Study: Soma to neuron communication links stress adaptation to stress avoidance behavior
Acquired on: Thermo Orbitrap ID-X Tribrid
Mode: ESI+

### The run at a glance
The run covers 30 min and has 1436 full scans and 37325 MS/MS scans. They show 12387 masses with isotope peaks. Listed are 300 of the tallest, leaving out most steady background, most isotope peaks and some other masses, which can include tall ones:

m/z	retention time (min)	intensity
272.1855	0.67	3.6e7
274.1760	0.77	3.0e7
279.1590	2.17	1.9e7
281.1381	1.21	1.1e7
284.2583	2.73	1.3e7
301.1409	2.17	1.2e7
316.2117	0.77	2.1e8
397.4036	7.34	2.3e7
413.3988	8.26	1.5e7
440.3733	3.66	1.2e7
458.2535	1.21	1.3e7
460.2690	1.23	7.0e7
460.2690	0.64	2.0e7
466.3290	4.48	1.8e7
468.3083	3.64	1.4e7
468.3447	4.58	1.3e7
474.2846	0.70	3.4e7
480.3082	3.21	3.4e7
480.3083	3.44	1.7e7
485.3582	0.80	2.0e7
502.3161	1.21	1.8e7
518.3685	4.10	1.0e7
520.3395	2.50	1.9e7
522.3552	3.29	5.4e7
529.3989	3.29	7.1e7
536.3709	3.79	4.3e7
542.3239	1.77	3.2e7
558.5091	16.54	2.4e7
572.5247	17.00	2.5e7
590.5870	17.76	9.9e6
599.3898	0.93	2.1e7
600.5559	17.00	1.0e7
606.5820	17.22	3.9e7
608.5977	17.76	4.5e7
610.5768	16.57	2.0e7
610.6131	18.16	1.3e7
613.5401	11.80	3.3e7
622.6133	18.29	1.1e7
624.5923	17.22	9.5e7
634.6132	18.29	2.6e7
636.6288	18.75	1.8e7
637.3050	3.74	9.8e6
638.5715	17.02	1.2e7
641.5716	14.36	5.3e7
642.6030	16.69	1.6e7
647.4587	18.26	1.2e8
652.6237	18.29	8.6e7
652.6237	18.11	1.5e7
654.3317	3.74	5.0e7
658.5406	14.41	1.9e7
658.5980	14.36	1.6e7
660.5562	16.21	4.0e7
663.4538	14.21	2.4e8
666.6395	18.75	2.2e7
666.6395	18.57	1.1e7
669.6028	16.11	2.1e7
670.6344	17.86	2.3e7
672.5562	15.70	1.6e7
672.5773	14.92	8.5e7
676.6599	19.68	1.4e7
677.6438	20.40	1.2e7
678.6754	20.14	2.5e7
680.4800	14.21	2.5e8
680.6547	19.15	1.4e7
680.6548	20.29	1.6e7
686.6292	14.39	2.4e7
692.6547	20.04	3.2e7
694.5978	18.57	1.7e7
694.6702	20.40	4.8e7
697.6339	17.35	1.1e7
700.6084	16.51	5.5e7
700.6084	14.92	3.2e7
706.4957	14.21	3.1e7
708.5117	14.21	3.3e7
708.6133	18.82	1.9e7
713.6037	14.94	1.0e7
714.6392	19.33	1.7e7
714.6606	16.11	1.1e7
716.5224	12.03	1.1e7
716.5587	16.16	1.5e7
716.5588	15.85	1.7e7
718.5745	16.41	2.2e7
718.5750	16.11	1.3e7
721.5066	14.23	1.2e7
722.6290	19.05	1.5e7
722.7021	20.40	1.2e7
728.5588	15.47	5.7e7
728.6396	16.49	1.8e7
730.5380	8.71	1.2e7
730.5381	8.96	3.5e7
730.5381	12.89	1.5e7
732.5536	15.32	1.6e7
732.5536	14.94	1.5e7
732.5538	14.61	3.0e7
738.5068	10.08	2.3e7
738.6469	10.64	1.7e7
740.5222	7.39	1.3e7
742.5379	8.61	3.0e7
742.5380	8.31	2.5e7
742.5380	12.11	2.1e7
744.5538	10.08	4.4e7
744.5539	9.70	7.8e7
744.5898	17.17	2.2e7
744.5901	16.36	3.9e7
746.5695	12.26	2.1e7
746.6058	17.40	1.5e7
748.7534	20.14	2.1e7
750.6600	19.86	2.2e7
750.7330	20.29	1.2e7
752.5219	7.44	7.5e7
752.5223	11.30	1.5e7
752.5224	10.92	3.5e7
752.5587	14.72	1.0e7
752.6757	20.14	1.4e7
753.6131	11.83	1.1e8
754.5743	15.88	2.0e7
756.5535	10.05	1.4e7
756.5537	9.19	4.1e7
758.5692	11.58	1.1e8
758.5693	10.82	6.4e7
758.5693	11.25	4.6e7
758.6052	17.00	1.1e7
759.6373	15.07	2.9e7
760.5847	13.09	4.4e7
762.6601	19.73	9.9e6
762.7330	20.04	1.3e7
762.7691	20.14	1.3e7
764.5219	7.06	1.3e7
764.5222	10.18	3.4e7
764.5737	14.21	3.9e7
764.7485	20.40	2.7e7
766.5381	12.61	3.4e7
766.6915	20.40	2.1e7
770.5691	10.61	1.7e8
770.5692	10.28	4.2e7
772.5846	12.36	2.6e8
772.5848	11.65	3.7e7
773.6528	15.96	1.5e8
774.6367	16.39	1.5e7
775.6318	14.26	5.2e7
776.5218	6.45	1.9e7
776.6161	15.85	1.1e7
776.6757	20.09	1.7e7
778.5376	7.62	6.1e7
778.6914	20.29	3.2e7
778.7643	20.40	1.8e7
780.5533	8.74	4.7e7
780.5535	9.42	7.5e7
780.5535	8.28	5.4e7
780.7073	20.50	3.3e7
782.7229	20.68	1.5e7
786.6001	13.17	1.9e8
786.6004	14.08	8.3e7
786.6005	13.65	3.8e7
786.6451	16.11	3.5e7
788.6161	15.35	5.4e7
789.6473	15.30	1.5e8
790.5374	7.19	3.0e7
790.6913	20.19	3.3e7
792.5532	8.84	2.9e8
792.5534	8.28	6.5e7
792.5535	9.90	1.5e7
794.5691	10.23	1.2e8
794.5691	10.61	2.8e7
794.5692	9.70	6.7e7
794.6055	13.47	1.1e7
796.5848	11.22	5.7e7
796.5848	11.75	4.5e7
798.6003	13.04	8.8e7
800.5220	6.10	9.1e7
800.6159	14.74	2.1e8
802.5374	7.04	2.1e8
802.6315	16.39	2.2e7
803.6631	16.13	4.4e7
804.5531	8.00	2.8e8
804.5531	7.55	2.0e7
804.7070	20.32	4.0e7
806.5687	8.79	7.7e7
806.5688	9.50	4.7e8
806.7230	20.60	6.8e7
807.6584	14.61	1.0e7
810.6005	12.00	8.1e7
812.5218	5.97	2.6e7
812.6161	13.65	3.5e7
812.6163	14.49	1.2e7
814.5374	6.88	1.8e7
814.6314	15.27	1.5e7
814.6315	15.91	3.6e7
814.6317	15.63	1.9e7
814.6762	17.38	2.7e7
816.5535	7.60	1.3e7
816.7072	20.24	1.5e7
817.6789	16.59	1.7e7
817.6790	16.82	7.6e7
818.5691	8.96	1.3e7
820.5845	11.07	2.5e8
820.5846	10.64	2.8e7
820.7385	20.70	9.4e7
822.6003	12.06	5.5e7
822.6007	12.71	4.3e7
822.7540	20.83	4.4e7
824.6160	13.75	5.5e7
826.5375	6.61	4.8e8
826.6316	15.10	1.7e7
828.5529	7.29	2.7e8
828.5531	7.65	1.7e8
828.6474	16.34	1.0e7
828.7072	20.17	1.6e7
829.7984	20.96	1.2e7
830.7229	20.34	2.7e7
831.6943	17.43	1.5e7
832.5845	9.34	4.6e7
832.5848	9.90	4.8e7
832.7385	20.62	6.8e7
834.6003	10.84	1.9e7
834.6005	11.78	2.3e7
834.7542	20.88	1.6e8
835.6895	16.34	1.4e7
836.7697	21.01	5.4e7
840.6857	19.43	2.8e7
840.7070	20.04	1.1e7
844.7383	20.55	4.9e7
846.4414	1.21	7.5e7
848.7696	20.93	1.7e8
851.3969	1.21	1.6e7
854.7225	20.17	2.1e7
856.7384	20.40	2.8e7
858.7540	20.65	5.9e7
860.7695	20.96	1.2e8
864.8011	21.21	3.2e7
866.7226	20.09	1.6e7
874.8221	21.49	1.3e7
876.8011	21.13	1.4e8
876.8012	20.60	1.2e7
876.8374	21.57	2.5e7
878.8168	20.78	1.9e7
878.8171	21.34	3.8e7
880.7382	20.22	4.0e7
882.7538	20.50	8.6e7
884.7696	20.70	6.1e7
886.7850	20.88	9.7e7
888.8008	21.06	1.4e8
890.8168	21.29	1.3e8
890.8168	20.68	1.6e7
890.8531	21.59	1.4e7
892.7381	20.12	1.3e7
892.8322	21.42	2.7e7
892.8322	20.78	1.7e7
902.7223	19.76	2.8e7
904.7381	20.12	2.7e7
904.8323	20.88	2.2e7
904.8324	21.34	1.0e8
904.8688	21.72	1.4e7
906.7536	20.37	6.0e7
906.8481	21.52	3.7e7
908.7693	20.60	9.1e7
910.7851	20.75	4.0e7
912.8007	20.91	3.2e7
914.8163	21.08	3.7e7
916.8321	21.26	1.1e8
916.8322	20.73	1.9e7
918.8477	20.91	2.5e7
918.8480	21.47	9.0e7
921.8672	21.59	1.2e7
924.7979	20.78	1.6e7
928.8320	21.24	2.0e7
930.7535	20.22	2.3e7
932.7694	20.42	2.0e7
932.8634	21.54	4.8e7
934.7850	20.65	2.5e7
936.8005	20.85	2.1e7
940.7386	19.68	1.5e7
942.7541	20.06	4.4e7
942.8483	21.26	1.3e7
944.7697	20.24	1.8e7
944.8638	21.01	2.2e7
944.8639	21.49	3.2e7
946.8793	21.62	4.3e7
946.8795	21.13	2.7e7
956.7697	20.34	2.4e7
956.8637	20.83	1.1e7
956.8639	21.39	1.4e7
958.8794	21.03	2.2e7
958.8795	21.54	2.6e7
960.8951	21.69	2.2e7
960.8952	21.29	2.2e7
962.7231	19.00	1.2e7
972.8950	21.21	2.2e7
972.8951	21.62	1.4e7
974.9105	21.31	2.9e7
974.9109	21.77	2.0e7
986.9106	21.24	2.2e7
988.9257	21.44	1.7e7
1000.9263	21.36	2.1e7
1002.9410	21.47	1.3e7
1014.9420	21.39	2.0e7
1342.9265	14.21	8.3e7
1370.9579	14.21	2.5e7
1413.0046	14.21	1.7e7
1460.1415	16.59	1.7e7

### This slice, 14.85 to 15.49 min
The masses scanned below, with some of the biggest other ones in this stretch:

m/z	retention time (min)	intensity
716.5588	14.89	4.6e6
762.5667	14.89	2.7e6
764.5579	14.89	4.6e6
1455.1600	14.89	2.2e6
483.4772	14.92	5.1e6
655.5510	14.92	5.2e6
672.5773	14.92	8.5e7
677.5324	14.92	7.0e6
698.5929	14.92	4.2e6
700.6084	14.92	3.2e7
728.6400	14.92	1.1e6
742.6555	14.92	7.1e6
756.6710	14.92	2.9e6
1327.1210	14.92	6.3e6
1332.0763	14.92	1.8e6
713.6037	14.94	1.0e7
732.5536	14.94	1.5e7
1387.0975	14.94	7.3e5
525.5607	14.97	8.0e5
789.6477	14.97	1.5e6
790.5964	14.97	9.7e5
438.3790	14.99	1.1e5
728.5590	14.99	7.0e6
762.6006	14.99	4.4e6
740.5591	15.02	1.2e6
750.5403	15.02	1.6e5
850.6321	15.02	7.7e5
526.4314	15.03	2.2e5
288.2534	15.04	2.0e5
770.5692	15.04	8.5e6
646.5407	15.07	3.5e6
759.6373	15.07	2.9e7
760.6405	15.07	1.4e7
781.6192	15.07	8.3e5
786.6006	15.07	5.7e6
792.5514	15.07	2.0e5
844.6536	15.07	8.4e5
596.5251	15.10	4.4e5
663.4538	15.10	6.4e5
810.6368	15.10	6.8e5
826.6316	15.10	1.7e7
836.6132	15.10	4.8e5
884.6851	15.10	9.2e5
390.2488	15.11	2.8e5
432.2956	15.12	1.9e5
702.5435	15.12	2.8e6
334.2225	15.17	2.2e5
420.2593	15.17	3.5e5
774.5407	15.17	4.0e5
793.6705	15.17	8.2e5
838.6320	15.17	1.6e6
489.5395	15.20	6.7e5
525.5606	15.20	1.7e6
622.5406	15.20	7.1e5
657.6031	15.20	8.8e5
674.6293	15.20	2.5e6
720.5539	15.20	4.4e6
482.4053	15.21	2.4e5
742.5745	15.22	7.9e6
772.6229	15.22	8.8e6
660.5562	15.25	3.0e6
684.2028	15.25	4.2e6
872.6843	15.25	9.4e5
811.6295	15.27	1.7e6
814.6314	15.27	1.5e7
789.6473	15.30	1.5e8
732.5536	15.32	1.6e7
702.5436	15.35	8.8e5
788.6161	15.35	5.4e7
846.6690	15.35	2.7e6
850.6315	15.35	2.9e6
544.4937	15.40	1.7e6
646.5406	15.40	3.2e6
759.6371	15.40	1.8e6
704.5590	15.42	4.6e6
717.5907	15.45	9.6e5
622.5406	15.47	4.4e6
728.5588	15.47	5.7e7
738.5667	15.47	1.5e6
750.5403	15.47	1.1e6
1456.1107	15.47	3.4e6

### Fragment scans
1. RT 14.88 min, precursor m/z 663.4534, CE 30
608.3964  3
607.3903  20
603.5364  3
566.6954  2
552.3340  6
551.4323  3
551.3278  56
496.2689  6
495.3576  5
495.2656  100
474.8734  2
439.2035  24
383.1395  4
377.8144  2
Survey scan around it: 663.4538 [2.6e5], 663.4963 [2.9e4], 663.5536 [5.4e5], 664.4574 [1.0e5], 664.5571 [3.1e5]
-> Level 2: Tris(2,4-di-tert-butylphenyl)phosphate | C42H63O4P | [M+H]+ | CC(C)(C)c1ccc(OP(=O)(Oc2ccc(C(C)(C)C)cc2C(C)(C)C)Oc2ccc(C(C)(C)C)cc2C(C)(C)C)c(C(C)(C)C)c1. (Organic acids and derivatives > Organic phosphoric acids and derivatives).
Fragment ions:
607.3903: C38H56O4P+ (loss of C4H8)
551.3278: C34H48O4P+ (loss of C8H16)
495.2656: C30H40O4P+ (loss of C12H24)
439.2035: C26H32O4P+
383.1395: C22H24O4P+

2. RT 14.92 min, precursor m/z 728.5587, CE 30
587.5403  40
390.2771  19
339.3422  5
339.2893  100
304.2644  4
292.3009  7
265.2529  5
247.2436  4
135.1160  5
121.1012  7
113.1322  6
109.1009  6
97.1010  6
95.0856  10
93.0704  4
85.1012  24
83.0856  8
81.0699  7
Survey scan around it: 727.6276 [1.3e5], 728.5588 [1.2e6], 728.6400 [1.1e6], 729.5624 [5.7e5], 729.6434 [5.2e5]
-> [M+H]+ of PE O-36:3, C41H78NO7P.
Fragment ions:
587.5403: C39H71O3+ (loss of C2H8NO4P)
390.2771: C20H41NO4P+
339.2893: C21H39O3+
265.2529: C18H33O+
135.1160: C10H15+
121.1012: C9H13+
113.1322: C8H17+
109.1009: C8H13+
97.1010: C7H13+
95.0856: C7H11+
93.0704: C7H9+
85.1012: C6H13+
83.0856: C6H11+
81.0699: C6H9+

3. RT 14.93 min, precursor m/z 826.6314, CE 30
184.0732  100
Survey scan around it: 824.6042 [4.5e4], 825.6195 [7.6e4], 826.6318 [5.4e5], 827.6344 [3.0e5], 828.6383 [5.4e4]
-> Ion C47H89NO8P+, likely [M+H]+ of C47H88NO8P; structure open. Likely class: Glycerophospholipids.
Fragment ions:
184.0732: C5H15NO4P+

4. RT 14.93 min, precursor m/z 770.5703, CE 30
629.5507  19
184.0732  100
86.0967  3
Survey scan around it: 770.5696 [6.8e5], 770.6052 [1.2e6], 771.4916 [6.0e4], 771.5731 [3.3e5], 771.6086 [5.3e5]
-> Composition C43H81NO8P+; not identified further. Likely class: Glycerophospholipids.
Fragment ions:
629.5507: C41H73O4+ (loss of C2H8NO4P)
184.0732: C5H15NO4P+

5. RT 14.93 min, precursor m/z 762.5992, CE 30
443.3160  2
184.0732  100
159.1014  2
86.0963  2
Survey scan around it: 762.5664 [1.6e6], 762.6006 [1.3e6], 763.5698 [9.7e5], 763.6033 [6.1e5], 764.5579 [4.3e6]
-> Ion C42H85NO8P+, likely [M+H]+ of C42H84NO8P; structure open. Likely class: Glycerophospholipids.
Fragment ions:
184.0732: C5H15NO4P+

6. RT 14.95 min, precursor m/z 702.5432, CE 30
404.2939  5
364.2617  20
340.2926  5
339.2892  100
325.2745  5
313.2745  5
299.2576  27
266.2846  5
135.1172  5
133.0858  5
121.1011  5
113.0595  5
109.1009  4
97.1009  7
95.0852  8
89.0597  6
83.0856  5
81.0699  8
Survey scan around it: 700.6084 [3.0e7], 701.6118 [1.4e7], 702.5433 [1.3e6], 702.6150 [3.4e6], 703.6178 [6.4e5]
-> Composition C39H77NO7P+; not identified further. Likely class: Glycerophospholipids.
Fragment ions:
364.2617: C25H34NO+
339.2892: C21H39O3+
299.2576: C18H35O3+
266.2846: C18H36N+
135.1172: C10H15+
121.1011: C9H13+
113.0595: C6H9O2+
109.1009: C8H13+
97.1009: C7H13+
95.0852: C7H11+
83.0856: C6H11+
81.0699: C6H9+

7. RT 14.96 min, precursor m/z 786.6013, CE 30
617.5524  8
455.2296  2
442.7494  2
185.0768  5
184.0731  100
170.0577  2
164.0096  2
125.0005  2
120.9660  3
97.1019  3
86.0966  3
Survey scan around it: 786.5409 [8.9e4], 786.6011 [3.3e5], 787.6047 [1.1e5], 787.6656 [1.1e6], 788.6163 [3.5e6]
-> phosphatidylcholine; PC 36:2; C44H84NO8P; [M+H]+. Sum composition; the individual chains are not resolved.
Fragment ions:
184.0731: C5H15NO4P+

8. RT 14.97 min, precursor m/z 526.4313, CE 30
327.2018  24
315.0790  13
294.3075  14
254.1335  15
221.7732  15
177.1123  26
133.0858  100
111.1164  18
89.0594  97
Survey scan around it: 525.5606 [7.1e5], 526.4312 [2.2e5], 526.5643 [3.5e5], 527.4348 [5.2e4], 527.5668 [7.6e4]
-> Ion C27H60NO8+, likely [M+NH4]+ of C27H56O8; structure open. Likely class: Organooxygen compounds.
Fragment ions:
111.1164: C8H15+
Structure candidates for C27H56O8 [M+NH4]+, most likely first:
CCCCCCCCCCCCCOCCOCCOCCOCCOCCOCCOCCO: 0.19
CCCCCCCCCCCC(C)OCCOCCOCCOCCOCCOCCOCCO (in silico): 0.10
other: 0.71

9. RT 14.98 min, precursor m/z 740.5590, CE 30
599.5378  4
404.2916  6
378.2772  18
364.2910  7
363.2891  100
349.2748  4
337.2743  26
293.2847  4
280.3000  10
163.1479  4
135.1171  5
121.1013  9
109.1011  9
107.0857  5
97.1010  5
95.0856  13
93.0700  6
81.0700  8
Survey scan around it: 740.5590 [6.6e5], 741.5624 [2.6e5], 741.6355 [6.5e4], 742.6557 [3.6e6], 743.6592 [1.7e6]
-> Composition C42H79NO7P+; not identified further.
Fragment ions:
599.5378: C40H71O3+ (loss of C2H8NO4P)
404.2916: C21H43NO4P+
363.2891: C23H39O3+
280.3000: C19H38N+
135.1171: C10H15+
121.1013: C9H13+
109.1011: C8H13+
107.0857: C8H11+
97.1010: C7H13+
95.0856: C7H11+
93.0700: C7H9+
81.0700: C6H9+

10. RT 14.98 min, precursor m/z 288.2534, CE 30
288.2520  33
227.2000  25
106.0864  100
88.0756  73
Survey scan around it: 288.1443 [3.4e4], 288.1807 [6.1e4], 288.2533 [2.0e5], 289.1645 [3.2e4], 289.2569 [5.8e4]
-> [M+H]+ of C16H33NO3: Lauryl diethanolamide, CCCCCCCCCCCC(=O)N(CCO)CCO, or an isomer much like it. Likely class: Fatty Acyls.
Fragment ions:
288.2520: precursor
227.2000: C14H27O2+ (loss of C2H7NO)
106.0864: C4H12NO2+ (loss of C12H22O)
88.0756: C4H10NO+
Structure candidates for C16H33NO3 [M+H]+, most likely first:
Lauryl diethanolamide, CCCCCCCCCCCC(=O)N(CCO)CCO: 0.16
other: 0.84

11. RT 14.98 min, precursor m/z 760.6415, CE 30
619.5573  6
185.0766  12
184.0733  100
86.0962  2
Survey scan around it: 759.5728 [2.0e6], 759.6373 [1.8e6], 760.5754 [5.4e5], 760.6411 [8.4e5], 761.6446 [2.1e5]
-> [M+H]+ of SM 38:1;O2, C43H87N2O6P. What was isolated is the M+1 isotope of that ion.

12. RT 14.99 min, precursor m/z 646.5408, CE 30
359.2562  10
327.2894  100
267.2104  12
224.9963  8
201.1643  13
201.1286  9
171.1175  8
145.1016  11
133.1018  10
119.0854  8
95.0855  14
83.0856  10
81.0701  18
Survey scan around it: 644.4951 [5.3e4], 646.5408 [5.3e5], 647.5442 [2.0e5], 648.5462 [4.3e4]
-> Ion C40H72NO5+, likely [M+NH4]+ of C40H68O5; structure open. Likely class: Glycerolipids.
Fragment ions:
327.2894: C20H39O3+
267.2104: C20H27+
201.1643: C15H21+
145.1016: C11H13+
133.1018: C10H13+
119.0854: C9H11+
95.0855: C7H11+
83.0856: C6H11+
81.0701: C6H9+

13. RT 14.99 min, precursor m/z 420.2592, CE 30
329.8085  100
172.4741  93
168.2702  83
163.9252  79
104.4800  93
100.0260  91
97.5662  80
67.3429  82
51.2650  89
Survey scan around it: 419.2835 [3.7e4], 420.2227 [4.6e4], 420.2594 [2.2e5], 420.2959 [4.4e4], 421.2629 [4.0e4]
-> Best ion formula, uncertain: C20H38NO8+. This scan alone may not settle the call. Much of the strong signal is not assigned to this ion.

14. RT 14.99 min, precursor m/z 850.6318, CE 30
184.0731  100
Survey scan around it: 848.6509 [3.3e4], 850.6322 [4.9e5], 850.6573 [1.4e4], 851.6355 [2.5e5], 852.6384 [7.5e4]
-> Ion C49H89NO8P+, likely [M+H]+ of C49H88NO8P; structure open. Likely class: Glycerophospholipids.
Fragment ions:
184.0731: C5H15NO4P+

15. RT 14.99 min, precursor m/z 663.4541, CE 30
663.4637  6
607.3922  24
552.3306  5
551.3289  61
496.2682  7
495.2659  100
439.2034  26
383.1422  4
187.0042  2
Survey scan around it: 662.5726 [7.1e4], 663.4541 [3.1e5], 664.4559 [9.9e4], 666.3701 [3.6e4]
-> [M+H]+ of Tris(2,4-di-tert-butylphenyl)phosphate (C42H63O4P); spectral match. CC(C)(C)c1ccc(OP(=O)(Oc2ccc(C(C)(C)C)cc2C(C)(C)C)Oc2ccc(C(C)(C)C)cc2C(C)(C)C)c(C(C)(C)C)c1 No standard was run, so an isomer is possible.
Fragment ions:
551.3289: C34H48O4P+ (loss of C8H16)
495.2659: C30H40O4P+ (loss of C12H24)
439.2034: C26H32O4P+

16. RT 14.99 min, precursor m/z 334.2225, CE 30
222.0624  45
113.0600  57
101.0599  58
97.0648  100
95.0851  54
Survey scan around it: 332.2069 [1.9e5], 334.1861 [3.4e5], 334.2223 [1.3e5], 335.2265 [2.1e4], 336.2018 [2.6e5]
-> Composition C16H32NO6+; not identified further.
Fragment ions:
113.0600: C6H9O2+
101.0599: C5H9O2+
97.0648: C6H9O+
95.0851: C7H11+

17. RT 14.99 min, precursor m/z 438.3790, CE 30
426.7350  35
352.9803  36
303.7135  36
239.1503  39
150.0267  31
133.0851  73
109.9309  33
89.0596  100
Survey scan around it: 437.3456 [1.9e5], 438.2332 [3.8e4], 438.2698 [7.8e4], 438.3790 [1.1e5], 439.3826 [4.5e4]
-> Best ion formula, uncertain: C23H52NO6+. This scan alone may not settle the call. The spectrum may be mixed.

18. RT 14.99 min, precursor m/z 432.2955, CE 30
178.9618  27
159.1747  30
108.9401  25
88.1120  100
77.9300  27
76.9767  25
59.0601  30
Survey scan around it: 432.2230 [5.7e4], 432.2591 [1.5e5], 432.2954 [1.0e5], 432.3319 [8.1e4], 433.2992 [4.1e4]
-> Best ion formula, uncertain: C22H42NO7+. This scan alone may not settle the call. Much of the strong signal is not assigned to this ion. The spectrum may be mixed.

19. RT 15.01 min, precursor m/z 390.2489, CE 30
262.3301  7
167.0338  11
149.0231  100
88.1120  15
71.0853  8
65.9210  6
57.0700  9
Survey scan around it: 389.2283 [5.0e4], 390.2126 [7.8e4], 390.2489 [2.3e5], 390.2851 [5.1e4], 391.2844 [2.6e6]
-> Fragments with one fitting formula: 88.1120 C5H14N+, 71.0853 C5H11+, 57.0700 C4H9+.

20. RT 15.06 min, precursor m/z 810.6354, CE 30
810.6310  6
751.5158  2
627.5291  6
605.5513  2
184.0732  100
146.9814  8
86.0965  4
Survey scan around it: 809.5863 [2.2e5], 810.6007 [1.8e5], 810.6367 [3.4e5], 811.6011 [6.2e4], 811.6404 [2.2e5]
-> Composition C47H89NO7P+; not identified further. Likely class: Glycerophospholipids.
Fragment ions:
810.6310: precursor
184.0732: C5H15NO4P+

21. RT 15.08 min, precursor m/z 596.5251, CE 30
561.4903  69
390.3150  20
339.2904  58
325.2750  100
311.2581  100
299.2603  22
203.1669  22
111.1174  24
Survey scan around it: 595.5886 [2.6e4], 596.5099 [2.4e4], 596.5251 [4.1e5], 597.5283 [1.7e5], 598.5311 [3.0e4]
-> Composition C36H70NO5+; not identified further. Likely class: Glycerolipids.
Fragment ions:
325.2750: C23H35N+•
311.2581: C19H35O3+
299.2603: C21H33N+•
203.1669: C14H21N+•
111.1174: C8H15+

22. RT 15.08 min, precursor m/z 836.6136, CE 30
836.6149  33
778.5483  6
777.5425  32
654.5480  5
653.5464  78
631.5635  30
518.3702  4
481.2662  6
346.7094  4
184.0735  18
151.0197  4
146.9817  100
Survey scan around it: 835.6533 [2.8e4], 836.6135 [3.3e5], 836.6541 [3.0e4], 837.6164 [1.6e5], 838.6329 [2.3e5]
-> [M+Na]+ of PC 38:2, C46H88NO8P. Another ion of the same compound would help confirm this.
Fragment ions:
836.6149: precursor
146.9817: C2H5NaO4P+

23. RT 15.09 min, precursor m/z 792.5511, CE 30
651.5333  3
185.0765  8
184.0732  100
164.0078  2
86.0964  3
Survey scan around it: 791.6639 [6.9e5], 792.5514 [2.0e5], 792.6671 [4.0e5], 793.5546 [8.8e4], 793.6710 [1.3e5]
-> Composition C43H80NNaO8P+; not identified further. Likely class: Glycerophospholipids. Another ion of the same compound would help confirm this.

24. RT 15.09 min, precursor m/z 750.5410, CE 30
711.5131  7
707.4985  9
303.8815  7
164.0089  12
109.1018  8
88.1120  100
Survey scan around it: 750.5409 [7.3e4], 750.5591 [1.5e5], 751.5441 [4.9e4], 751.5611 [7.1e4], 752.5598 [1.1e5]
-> Elutes with scan 2, and together they fit one molecule, C41H78NO7P, as [M+H]+ there and [M+Na]+ here. Probably PE O-36:3, C41H78NO7P, as [M+Na]+. The spectrum may be mixed.
Fragment ions:
707.4985: C39H73NaO7P+ (loss of C2H5N)
164.0089: C2H8NNaO4P+
109.1018: C8H13+
88.1120: C5H14N+

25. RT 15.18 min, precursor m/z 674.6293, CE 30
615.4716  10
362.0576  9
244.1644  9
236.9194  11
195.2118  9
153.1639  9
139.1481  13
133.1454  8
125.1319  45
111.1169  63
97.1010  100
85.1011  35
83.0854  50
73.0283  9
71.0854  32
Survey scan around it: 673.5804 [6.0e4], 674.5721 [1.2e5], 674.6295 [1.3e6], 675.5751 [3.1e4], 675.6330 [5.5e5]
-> Composition C40H84NO6+; not identified further. Another ion of the same compound would help confirm this.
Fragment ions:
153.1639: C11H21+
139.1481: C10H19+
125.1319: C9H17+
111.1169: C8H15+
97.1010: C7H13+
85.1011: C6H13+
83.0854: C6H11+
73.0283: C3H5O2+
71.0854: C5H11+

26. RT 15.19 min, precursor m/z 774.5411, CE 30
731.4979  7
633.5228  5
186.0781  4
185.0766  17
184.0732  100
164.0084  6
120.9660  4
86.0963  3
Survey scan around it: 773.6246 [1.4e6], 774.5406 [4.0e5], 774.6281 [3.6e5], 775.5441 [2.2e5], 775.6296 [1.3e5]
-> Composition C43H78NNaO7P+; not identified further. Another ion of the same compound would help confirm this.
Fragment ions:
731.4979: C41H73NaO7P+ (loss of C2H5N)
164.0084: C2H8NNaO4P+

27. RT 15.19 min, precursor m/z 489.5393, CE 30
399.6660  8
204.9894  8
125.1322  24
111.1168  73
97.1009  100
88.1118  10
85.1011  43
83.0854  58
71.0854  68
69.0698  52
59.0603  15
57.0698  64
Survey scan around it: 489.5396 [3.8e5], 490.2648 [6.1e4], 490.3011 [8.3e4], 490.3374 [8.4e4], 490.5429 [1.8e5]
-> Level 4: C35H69+.
Fragment ions:
125.1322: C9H17+
111.1168: C8H15+
97.1009: C7H13+
85.1011: C6H13+
83.0854: C6H11+
71.0854: C5H11+
69.0698: C5H9+
57.0698: C4H9+

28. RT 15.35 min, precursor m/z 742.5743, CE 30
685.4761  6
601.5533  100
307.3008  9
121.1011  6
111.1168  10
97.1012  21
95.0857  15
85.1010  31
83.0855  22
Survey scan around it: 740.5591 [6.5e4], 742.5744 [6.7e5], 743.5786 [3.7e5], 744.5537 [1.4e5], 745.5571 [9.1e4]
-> Composition C42H81NO7P+; not identified further. Likely class: Glycerophospholipids.
Fragment ions:
601.5533: C40H73O3+ (loss of C2H8NO4P)
121.1011: C9H13+
111.1168: C8H15+
97.1012: C7H13+
95.0857: C7H11+
85.1010: C6H13+
83.0855: C6H11+

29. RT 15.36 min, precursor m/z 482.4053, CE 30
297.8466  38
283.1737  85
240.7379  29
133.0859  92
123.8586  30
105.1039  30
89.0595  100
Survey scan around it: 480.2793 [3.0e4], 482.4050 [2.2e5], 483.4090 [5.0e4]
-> Ion C25H56NO7+, likely [M+NH4]+ of C25H52O7; structure open. Likely class: Organooxygen compounds.
Fragment ions:
283.1737: C12H27O7+ (loss of C13H29N)

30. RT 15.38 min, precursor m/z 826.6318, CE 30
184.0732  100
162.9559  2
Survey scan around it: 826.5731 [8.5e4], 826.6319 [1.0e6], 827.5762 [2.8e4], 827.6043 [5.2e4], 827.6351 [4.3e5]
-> Ion C47H89NO8P+, likely [M+H]+ of C47H88NO8P; structure open. Likely class: Glycerophospholipids.
Fragment ions:
184.0732: C5H15NO4P+

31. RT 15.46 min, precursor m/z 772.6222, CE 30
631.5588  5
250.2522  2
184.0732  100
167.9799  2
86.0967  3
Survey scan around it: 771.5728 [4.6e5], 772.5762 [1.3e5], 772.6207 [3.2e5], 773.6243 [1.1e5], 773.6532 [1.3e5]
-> Lipid: PC O-36:2 (C44H86NO7P, [M+H]+).
Fragment ions:
184.0732: C5H15NO4P+

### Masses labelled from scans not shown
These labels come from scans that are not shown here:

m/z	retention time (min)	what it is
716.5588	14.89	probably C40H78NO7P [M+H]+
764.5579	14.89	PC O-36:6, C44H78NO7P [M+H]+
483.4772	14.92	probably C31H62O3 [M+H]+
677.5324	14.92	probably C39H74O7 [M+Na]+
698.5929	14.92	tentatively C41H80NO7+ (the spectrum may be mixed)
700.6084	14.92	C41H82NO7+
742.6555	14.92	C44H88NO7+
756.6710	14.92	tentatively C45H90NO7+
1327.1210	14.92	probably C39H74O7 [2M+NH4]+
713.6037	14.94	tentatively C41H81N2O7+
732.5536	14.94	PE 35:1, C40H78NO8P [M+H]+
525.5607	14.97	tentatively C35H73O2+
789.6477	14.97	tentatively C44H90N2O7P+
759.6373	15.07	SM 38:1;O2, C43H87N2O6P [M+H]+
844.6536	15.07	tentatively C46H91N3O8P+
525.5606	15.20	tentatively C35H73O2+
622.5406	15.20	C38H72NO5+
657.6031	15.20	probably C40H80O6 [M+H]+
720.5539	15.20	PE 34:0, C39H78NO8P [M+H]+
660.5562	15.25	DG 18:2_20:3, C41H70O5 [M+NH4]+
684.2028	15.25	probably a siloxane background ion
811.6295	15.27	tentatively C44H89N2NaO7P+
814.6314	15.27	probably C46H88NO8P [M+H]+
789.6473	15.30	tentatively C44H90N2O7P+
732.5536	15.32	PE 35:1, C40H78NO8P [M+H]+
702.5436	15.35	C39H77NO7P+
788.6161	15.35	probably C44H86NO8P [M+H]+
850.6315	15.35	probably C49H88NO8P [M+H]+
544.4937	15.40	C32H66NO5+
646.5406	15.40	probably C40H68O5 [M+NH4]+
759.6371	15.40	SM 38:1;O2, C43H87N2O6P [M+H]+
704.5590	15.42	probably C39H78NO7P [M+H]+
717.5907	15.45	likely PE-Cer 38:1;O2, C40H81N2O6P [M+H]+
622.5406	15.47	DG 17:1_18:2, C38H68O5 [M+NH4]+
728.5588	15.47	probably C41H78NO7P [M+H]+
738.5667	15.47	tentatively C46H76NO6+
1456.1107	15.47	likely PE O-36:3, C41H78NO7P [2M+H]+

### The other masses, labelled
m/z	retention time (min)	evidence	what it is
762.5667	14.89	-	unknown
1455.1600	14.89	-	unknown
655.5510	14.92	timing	probably [M+H]+ of the molecule that gives 677.5324 (C39H74O7)
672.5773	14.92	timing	probably [M+NH4]+ of the molecule that gives 677.5324 (C39H74O7)
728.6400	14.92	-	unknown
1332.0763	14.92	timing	probably [2M+Na]+ of the molecule that gives 1327.1210 (C39H74O7)
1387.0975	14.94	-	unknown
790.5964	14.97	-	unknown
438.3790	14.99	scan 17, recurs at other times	tentatively C23H52NO6+ (the spectrum may be mixed) (perhaps background, or a peak's tail)
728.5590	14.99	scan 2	PE O-36:3, C41H78NO7P [M+H]+
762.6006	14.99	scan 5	probably C42H84NO8P [M+H]+
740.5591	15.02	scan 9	C42H79NO7P+
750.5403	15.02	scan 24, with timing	probably [M+Na]+ of the molecule that gives 728.5590 (PE O-36:3)
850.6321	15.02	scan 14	probably C49H88NO8P [M+H]+
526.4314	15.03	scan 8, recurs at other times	probably C27H56O8 [M+NH4]+ (perhaps background, or a peak's tail)
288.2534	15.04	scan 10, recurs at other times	Lauryl diethanolamide or an isomer, C16H33NO3 [M+H]+, usually a lab contaminant (perhaps background, or a peak's tail)
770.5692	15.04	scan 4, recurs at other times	C43H81NO8P+ (perhaps background, or a peak's tail)
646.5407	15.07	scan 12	probably C40H68O5 [M+NH4]+
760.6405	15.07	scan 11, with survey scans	probably an isotope peak of 759.6373
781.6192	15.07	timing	probably [M+Na]+ of the molecule that gives 759.6373 (SM 38:1;O2)
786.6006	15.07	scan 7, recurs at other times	PC 36:2, C44H84NO8P [M+H]+ (perhaps background, or a peak's tail)
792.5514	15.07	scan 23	probably C43H80NNaO8P+
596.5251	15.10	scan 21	C36H70NO5+
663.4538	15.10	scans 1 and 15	putatively Tris(2,4-di-tert-butylphenyl)phosphate, C42H63O4P [M+H]+, usually a lab contaminant
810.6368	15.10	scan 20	C47H89NO7P+
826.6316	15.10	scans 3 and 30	probably C47H88NO8P [M+H]+
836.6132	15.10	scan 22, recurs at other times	likely PC 38:2, C46H88NO8P [M+Na]+ (perhaps background, or a peak's tail)
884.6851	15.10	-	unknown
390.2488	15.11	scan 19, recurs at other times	unknown (perhaps background, or a peak's tail)
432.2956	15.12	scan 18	tentatively C22H42NO7+ (the spectrum may be mixed)
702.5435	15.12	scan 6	C39H77NO7P+
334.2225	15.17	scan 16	C16H32NO6+
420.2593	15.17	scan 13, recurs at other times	tentatively C20H38NO8+ (the spectrum may be mixed) (perhaps background, or a peak's tail)
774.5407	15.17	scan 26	probably C43H78NNaO7P+
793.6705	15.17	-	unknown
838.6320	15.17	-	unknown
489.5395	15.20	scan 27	C35H69+
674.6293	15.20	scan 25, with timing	probably [M+NH4]+ of the molecule that gives 657.6031 (C40H80O6)
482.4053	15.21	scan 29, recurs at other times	probably C25H52O7 [M+NH4]+ (perhaps background, or a peak's tail)
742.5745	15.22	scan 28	C42H81NO7P+
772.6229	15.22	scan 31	PC O-36:2, C44H86NO7P [M+H]+
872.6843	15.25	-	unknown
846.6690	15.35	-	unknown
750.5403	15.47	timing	probably [M+Na]+ of the molecule that gives 728.5588 (C41H78NO7P)

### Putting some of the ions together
- At 14.92 min, 3 masses probably come from one molecule, C39H74O7: 677.5324 [M+Na]+, 655.5510 [M+H]+ and 672.5773 [M+NH4]+.
- At 14.92 min, 2 masses probably come from one molecule, C39H74O7: 1327.1210 [2M+NH4]+ and 1332.0763 [2M+Na]+.
- At 14.99 min, 2 masses probably come from one molecule, PE O-36:3 (C41H78NO7P): 728.5590 [M+H]+ and 750.5403 [M+Na]+.
- At 15.07 min, 2 masses probably come from one molecule, SM 38:1;O2 (C43H87N2O6P): 759.6373 [M+H]+ and 781.6192 [M+Na]+.
- At 15.20 min, 2 masses probably come from one molecule, C40H80O6: 657.6031 [M+H]+ and 674.6293 [M+NH4]+.
- At 15.47 min, 2 masses probably come from one molecule, C41H78NO7P: 728.5588 [M+H]+ and 750.5403 [M+Na]+.